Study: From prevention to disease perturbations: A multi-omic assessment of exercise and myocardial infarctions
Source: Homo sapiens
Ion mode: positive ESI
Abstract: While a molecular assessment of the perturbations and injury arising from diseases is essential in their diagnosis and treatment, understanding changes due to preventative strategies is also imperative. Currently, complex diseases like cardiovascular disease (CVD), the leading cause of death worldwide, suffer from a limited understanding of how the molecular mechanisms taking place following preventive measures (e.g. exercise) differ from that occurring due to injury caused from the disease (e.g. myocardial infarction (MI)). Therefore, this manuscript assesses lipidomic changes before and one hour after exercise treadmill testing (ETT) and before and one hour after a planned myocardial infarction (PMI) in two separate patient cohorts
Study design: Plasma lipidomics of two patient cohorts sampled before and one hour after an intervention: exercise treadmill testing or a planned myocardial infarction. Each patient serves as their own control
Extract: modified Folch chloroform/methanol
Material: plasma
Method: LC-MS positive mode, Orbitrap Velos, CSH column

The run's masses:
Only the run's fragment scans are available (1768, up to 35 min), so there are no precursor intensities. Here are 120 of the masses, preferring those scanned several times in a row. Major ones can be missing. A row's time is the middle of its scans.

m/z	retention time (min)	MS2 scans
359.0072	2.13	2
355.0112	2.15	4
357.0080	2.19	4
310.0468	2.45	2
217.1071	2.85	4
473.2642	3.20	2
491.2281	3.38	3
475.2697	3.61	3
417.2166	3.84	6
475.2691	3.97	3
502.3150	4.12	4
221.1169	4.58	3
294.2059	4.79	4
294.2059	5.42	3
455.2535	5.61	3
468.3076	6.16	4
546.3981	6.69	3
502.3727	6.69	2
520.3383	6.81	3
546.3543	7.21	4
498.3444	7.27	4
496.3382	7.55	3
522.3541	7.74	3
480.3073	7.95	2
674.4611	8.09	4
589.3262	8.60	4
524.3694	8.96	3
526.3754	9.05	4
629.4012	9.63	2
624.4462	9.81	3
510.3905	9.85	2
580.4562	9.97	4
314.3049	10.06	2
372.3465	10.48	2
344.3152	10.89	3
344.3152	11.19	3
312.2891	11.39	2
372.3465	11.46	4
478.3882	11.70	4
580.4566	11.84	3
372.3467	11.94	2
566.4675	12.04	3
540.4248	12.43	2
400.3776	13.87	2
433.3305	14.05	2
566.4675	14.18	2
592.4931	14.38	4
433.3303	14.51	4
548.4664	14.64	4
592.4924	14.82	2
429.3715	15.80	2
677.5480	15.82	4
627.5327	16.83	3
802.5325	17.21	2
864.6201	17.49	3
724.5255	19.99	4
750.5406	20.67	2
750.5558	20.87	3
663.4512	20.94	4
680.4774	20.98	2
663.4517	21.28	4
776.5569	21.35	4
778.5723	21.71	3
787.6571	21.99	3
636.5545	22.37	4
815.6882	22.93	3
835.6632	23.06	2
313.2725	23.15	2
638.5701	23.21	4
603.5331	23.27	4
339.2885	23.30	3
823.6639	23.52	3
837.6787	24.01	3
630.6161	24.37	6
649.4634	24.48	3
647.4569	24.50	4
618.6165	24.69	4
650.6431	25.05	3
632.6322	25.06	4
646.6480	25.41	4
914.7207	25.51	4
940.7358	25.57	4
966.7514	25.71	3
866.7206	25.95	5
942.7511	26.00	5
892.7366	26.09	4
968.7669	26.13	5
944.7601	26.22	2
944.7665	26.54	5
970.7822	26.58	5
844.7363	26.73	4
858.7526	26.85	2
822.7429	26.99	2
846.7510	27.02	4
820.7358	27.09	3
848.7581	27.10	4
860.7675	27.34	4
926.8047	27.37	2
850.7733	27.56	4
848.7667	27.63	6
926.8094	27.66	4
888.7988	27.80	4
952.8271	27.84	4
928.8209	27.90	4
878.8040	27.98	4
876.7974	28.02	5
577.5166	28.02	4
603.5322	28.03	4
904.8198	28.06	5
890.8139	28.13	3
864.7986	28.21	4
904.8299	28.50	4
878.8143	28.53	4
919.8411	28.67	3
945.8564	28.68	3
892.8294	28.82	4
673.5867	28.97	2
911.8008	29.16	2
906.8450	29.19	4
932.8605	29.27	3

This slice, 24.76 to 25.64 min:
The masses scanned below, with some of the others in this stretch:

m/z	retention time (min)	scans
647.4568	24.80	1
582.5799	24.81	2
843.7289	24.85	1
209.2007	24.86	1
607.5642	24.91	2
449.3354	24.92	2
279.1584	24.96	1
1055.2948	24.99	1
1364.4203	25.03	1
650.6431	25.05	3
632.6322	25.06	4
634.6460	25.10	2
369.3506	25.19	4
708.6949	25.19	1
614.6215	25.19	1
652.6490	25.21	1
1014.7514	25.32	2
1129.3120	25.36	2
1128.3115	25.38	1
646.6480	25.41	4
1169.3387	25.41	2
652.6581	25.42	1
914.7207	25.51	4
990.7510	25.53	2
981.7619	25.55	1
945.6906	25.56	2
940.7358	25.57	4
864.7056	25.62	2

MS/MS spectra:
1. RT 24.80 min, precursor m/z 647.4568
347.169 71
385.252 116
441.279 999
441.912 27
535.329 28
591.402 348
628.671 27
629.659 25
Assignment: Ion formula C42H64O3P+; adduct and structure open. This scan alone may not settle the call.

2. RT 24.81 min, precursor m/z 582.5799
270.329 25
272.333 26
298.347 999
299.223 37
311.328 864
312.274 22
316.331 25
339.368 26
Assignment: Tentatively the lipid Cer 37:0;O2 (C37H75NO3, [M+H]+). This scan alone may not settle the call. Estimated probability 0.67.
Peak formulas, by exact mass: m/z 298.347 C20H44N+

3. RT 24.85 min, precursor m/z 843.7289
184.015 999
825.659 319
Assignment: C49H100N2O6P+; most likely C49H99N2O6P as [M+H]+. No structure assigned. Estimated probability 0.72.
Peak formulas, by exact mass: m/z 184.015 C7H7NO3P+

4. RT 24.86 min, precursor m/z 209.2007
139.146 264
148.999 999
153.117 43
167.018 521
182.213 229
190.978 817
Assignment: Ion formula C13H25N2+; adduct and structure open. This scan alone may not settle the call. Much of the strong signal is not assigned to this ion.

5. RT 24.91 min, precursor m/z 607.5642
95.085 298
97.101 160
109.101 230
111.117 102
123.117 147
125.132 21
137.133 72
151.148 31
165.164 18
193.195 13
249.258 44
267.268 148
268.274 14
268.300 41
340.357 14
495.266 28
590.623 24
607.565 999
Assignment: Ion formula C39H75O4+; adduct and structure open. Estimated probability 1.00. Likely class: Glycerolipids.
Peak formulas, by exact mass: m/z 95.085 C7H11+; m/z 97.101 C7H13+; m/z 109.101 C8H13+; m/z 111.117 C8H15+; m/z 123.117 C9H15+; m/z 125.132 C9H17+; m/z 137.133 C10H17+; m/z 151.148 C11H19+; m/z 165.164 C12H21+; m/z 193.195 C14H25+; m/z 249.258 C18H33+; m/z 267.268 C18H35O+; m/z 607.565 C39H75O4+ precursor

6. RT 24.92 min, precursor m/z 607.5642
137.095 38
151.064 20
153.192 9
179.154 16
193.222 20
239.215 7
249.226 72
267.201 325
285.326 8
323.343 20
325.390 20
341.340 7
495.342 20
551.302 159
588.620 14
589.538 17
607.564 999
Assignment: Ion formula C39H75O4+; adduct and structure open. This scan alone may not settle the call.

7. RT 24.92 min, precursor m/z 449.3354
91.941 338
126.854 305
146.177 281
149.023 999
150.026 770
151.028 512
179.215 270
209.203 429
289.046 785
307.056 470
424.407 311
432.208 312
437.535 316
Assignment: Best ion formula, uncertain: C26H45N2O4+. This scan alone may not settle the call.

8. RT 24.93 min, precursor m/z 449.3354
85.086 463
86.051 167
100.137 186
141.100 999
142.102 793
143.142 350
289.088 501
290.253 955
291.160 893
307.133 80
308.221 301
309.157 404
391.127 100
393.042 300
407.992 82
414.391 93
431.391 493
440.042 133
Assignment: Best ion formula, uncertain: C26H45N2O4+. This scan alone may not settle the call. Much of the strong signal is not assigned to this ion.

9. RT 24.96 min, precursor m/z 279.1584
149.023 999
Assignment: C16H23O4+; most likely C16H22O4 as [M+H]+. No structure assigned. Estimated probability 0.72. Likely class: Benzene and substituted derivatives. This scan alone may not settle the call.
Peak formulas, by exact mass: m/z 149.023 C8H5O3+
Possible structures for C16H22O4 [M+H]+ (probability): Dibutyl phthalate, CCCCOC(=O)c1ccccc1C(=O)OCCCC, p=0.25; Diisobutyl phthalate, CC(C)COC(=O)c1ccccc1C(=O)OCC(C)C, p=0.06; Octyl hydrogen phthalate, CCCCCCCCOC(=O)c1ccccc1C(=O)O, p=0.05; something else, p=0.64

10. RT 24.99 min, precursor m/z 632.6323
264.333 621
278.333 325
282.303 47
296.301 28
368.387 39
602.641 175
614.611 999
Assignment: Best ion formula, uncertain: C42H82NO2+. This scan alone may not settle the call. Much of the strong signal is not assigned to this ion.

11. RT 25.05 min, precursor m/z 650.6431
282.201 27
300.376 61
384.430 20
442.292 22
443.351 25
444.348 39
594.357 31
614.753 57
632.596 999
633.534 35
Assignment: Ion formula C42H84NO3+; adduct and structure open. This scan alone may not settle the call. Much of the strong signal is not assigned to this ion.

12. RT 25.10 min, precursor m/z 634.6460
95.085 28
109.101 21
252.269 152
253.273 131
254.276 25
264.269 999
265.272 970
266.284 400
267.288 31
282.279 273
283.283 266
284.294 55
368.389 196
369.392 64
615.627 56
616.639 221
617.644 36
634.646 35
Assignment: Best ion formula, uncertain: C42H84NO2+. Estimated probability 0.59.
Peak formulas, by exact mass: m/z 252.269 C17H34N+; m/z 264.269 C18H34N+; m/z 266.284 C18H36N+; m/z 282.279 C18H36NO+; m/z 284.294 C18H38NO+; m/z 368.389 C24H50NO+; m/z 616.639 C42H82NO+ (H2O lost); m/z 634.646 C42H84NO2+ precursor
Possible structures for C42H83NO2 [M+H]+ (probability): N-[(E,2S,3R)-3-hydroxyoctadec-4-en-2-yl]tetracosanamide, CCCCCCCCCCCCCC=CC(O)C(C)NC(=O)CCCCCCCCCCCCCCCCCCCCCCC, p=0.12; CCCCCCCCCCCCCC=CC(O)CCNC(=O)CCCCCCCCCCCCCCCCCCCCCCC (in silico), p=0.05; CCCCCCCCCCCCCC=CCC(CO)NC(=O)CCCCCCCCCCCCCCCCCCCCCCC (in silico), p=0.03; something else, p=0.80

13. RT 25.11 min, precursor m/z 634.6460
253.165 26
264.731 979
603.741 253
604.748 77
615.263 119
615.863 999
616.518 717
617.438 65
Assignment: Likely inorganic or metal-containing ion. Estimated probability 0.65.

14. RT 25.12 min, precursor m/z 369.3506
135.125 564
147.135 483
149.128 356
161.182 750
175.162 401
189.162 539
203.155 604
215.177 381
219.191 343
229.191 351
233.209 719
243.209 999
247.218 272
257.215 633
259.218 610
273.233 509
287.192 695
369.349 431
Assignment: Best ion formula, uncertain: C27H45+. Much of the strong signal is not assigned to this ion.

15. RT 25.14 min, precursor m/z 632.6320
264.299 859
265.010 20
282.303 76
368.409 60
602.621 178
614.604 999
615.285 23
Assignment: Likely inorganic or metal-containing ion. Estimated probability 0.80.

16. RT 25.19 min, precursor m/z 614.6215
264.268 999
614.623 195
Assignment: Tentatively the lipid Cer 42:1;O2 (C42H83NO3, [M+H-2H2O]+). Estimated probability 0.59.
Peak formulas, by exact mass: m/z 264.268 C18H34N+; m/z 614.623 C42H80NO+ precursor

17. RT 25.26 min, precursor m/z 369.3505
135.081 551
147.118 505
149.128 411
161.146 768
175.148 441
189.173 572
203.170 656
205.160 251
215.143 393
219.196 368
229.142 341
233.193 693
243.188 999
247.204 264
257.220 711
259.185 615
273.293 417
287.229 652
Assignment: Best ion formula, uncertain: C27H45+. This scan alone may not settle the call. Much of the strong signal is not assigned to this ion.

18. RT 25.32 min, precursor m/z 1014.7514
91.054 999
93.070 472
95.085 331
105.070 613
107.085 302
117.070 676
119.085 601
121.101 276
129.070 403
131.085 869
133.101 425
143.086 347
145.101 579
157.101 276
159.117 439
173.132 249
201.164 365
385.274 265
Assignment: Best ion formula, uncertain: C67H100NO6+.
Peak formulas, by exact mass: m/z 91.054 C7H7+; m/z 93.070 C7H9+; m/z 95.085 C7H11+; m/z 105.070 C8H9+; m/z 107.085 C8H11+; m/z 117.070 C9H9+; m/z 119.085 C9H11+; m/z 121.101 C9H13+; m/z 129.070 C10H9+; m/z 131.085 C10H11+; m/z 133.101 C10H13+; m/z 143.086 C11H11+; m/z 145.101 C11H13+; m/z 157.101 C12H13+; m/z 159.117 C12H15+; m/z 173.132 C13H17+; m/z 201.164 C15H21+; m/z 385.274 C25H37O3+

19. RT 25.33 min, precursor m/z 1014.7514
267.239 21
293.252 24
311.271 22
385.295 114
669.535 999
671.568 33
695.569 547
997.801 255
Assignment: Best ion formula, uncertain: C67H100NO6+. This scan alone may not settle the call.

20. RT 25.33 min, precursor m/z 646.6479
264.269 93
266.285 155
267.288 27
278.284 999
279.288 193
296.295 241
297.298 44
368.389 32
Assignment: Ion formula C43H84NO2+; adduct and structure open. Estimated probability 0.99. Likely class: Sphingolipids.
Peak formulas, by exact mass: m/z 264.269 C18H34N+; m/z 266.285 C18H36N+; m/z 278.284 C19H36N+; m/z 296.295 C19H38NO+

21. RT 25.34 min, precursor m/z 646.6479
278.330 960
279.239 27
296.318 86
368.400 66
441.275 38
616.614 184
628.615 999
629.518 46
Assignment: C43H84NO2+; most likely C43H85NO3 as [M+H-H2O]+. No structure assigned. Estimated probability 0.92. Likely class: Sphingolipids. This scan alone may not settle the call.
Peak formulas, by exact mass: m/z 628.615 C43H80O2+•

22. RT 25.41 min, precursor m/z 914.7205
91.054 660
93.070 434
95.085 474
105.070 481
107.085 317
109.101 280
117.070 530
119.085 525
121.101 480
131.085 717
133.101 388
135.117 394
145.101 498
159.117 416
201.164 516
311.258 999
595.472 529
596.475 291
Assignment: C59H96NO6+; most likely C59H92O6 as [M+NH4]+. No structure assigned. Estimated probability 0.99. Likely class: Glycerolipids.
Peak formulas, by exact mass: m/z 91.054 C7H7+; m/z 93.070 C7H9+; m/z 95.085 C7H11+; m/z 105.070 C8H9+; m/z 107.085 C8H11+; m/z 109.101 C8H13+; m/z 117.070 C9H9+; m/z 119.085 C9H11+; m/z 121.101 C9H13+; m/z 131.085 C10H11+; m/z 133.101 C10H13+; m/z 135.117 C10H15+; m/z 145.101 C11H13+; m/z 159.117 C12H15+; m/z 201.164 C15H21+; m/z 311.258 C19H35O3+; m/z 595.472 C39H63O4+

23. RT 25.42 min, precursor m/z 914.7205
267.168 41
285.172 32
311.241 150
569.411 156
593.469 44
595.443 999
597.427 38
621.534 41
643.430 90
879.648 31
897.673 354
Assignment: Best ion formula, uncertain: C59H96NO6+. This scan alone may not settle the call.

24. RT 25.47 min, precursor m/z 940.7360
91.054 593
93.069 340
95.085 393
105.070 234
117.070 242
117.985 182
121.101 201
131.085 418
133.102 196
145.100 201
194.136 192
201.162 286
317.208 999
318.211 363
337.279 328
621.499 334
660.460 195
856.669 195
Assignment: Ion formula C61H98NO6+; adduct and structure open.

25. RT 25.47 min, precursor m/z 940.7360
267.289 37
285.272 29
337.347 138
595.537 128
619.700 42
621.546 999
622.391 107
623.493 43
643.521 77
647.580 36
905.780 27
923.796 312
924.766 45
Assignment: Best ion formula, uncertain: C61H98NO6+.
Peak formulas, by exact mass: m/z 337.347 C23H45O+; m/z 621.546 C39H73O5+

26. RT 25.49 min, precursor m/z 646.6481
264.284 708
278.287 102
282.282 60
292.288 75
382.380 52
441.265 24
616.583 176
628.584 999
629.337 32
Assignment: Best ion formula, uncertain: C43H84NO2+. Much of the strong signal is not assigned to this ion.

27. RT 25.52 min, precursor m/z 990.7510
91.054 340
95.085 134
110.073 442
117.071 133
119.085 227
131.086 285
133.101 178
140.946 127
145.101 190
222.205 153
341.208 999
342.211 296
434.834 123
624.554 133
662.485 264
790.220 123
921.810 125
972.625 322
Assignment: Best ion formula, uncertain: C65H100NO6+.

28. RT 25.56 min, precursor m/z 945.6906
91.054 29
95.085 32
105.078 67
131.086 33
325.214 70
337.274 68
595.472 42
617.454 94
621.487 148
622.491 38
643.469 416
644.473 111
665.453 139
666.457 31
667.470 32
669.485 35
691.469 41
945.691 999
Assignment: Best ion formula, uncertain: C61H94NaO6+.
Peak formulas, by exact mass: m/z 91.054 C7H7+; m/z 95.085 C7H11+; m/z 131.086 C10H11+; m/z 325.214 C20H30NaO2+; m/z 337.274 C21H37O3+; m/z 595.472 C39H63O4+; m/z 621.487 C41H65O4+; m/z 945.691 C61H94NaO6+ precursor

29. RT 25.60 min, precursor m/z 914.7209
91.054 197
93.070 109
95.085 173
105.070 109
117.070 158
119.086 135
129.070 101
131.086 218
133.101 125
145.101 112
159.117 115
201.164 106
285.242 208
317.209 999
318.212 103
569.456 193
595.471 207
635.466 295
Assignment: Ion formula C59H96NO6+; adduct and structure open. Estimated probability 0.98. Likely class: Glycerolipids.
Peak formulas, by exact mass: m/z 91.054 C7H7+; m/z 93.070 C7H9+; m/z 95.085 C7H11+; m/z 105.070 C8H9+; m/z 117.070 C9H9+; m/z 119.086 C9H11+; m/z 129.070 C10H9+; m/z 131.086 C10H11+; m/z 133.101 C10H13+; m/z 145.101 C11H13+; m/z 159.117 C12H15+; m/z 201.164 C15H21+; m/z 285.242 C17H33O3+; m/z 569.456 C37H61O4+; m/z 595.471 C39H63O4+; m/z 635.466 C41H63O5+

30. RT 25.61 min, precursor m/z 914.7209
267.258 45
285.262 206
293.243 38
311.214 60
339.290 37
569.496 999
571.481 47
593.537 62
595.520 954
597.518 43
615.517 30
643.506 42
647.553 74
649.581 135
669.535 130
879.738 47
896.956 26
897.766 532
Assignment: Best ion formula, uncertain: C59H96NO6+.

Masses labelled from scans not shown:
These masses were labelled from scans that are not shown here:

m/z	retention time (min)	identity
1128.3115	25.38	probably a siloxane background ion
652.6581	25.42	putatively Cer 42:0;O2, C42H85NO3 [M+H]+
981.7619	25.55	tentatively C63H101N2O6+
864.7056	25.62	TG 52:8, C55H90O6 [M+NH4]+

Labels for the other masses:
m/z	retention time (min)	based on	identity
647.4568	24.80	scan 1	probably C42H64O3P+
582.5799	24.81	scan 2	tentatively Cer 37:0;O2, C37H75NO3 [M+H]+
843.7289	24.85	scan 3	probably C49H99N2O6P [M+H]+
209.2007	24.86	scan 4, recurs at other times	probably C13H25N2+ (the spectrum may be mixed) (perhaps background, or a peak's tail)
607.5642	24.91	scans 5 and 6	C39H75O4+
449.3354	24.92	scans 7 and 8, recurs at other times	tentatively C26H45N2O4+ (perhaps background, or a peak's tail)
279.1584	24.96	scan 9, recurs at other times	probably C16H22O4 [M+H]+ (perhaps background, or a peak's tail)
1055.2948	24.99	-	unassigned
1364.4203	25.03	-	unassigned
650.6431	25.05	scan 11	probably C42H84NO3+ (the spectrum may be mixed)
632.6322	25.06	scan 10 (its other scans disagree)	tentatively C42H82NO2+ (the spectrum may be mixed)
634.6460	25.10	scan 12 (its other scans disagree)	tentatively C42H84NO2+
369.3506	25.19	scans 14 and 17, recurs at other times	tentatively C27H45+ (the spectrum may be mixed) (perhaps background, or a peak's tail)
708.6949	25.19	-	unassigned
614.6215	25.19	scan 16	tentatively Cer 42:1;O2, C42H83NO3 [M+H-2H2O]+
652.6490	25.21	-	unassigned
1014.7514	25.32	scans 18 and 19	tentatively C67H100NO6+
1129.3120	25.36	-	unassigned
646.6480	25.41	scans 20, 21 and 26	probably C43H85NO3 [M+H-H2O]+
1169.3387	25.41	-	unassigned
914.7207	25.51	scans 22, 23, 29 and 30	probably C59H92O6 [M+NH4]+
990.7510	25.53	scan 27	tentatively C65H100NO6+
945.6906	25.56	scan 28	tentatively C61H94NaO6+
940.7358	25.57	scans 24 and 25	probably C61H98NO6+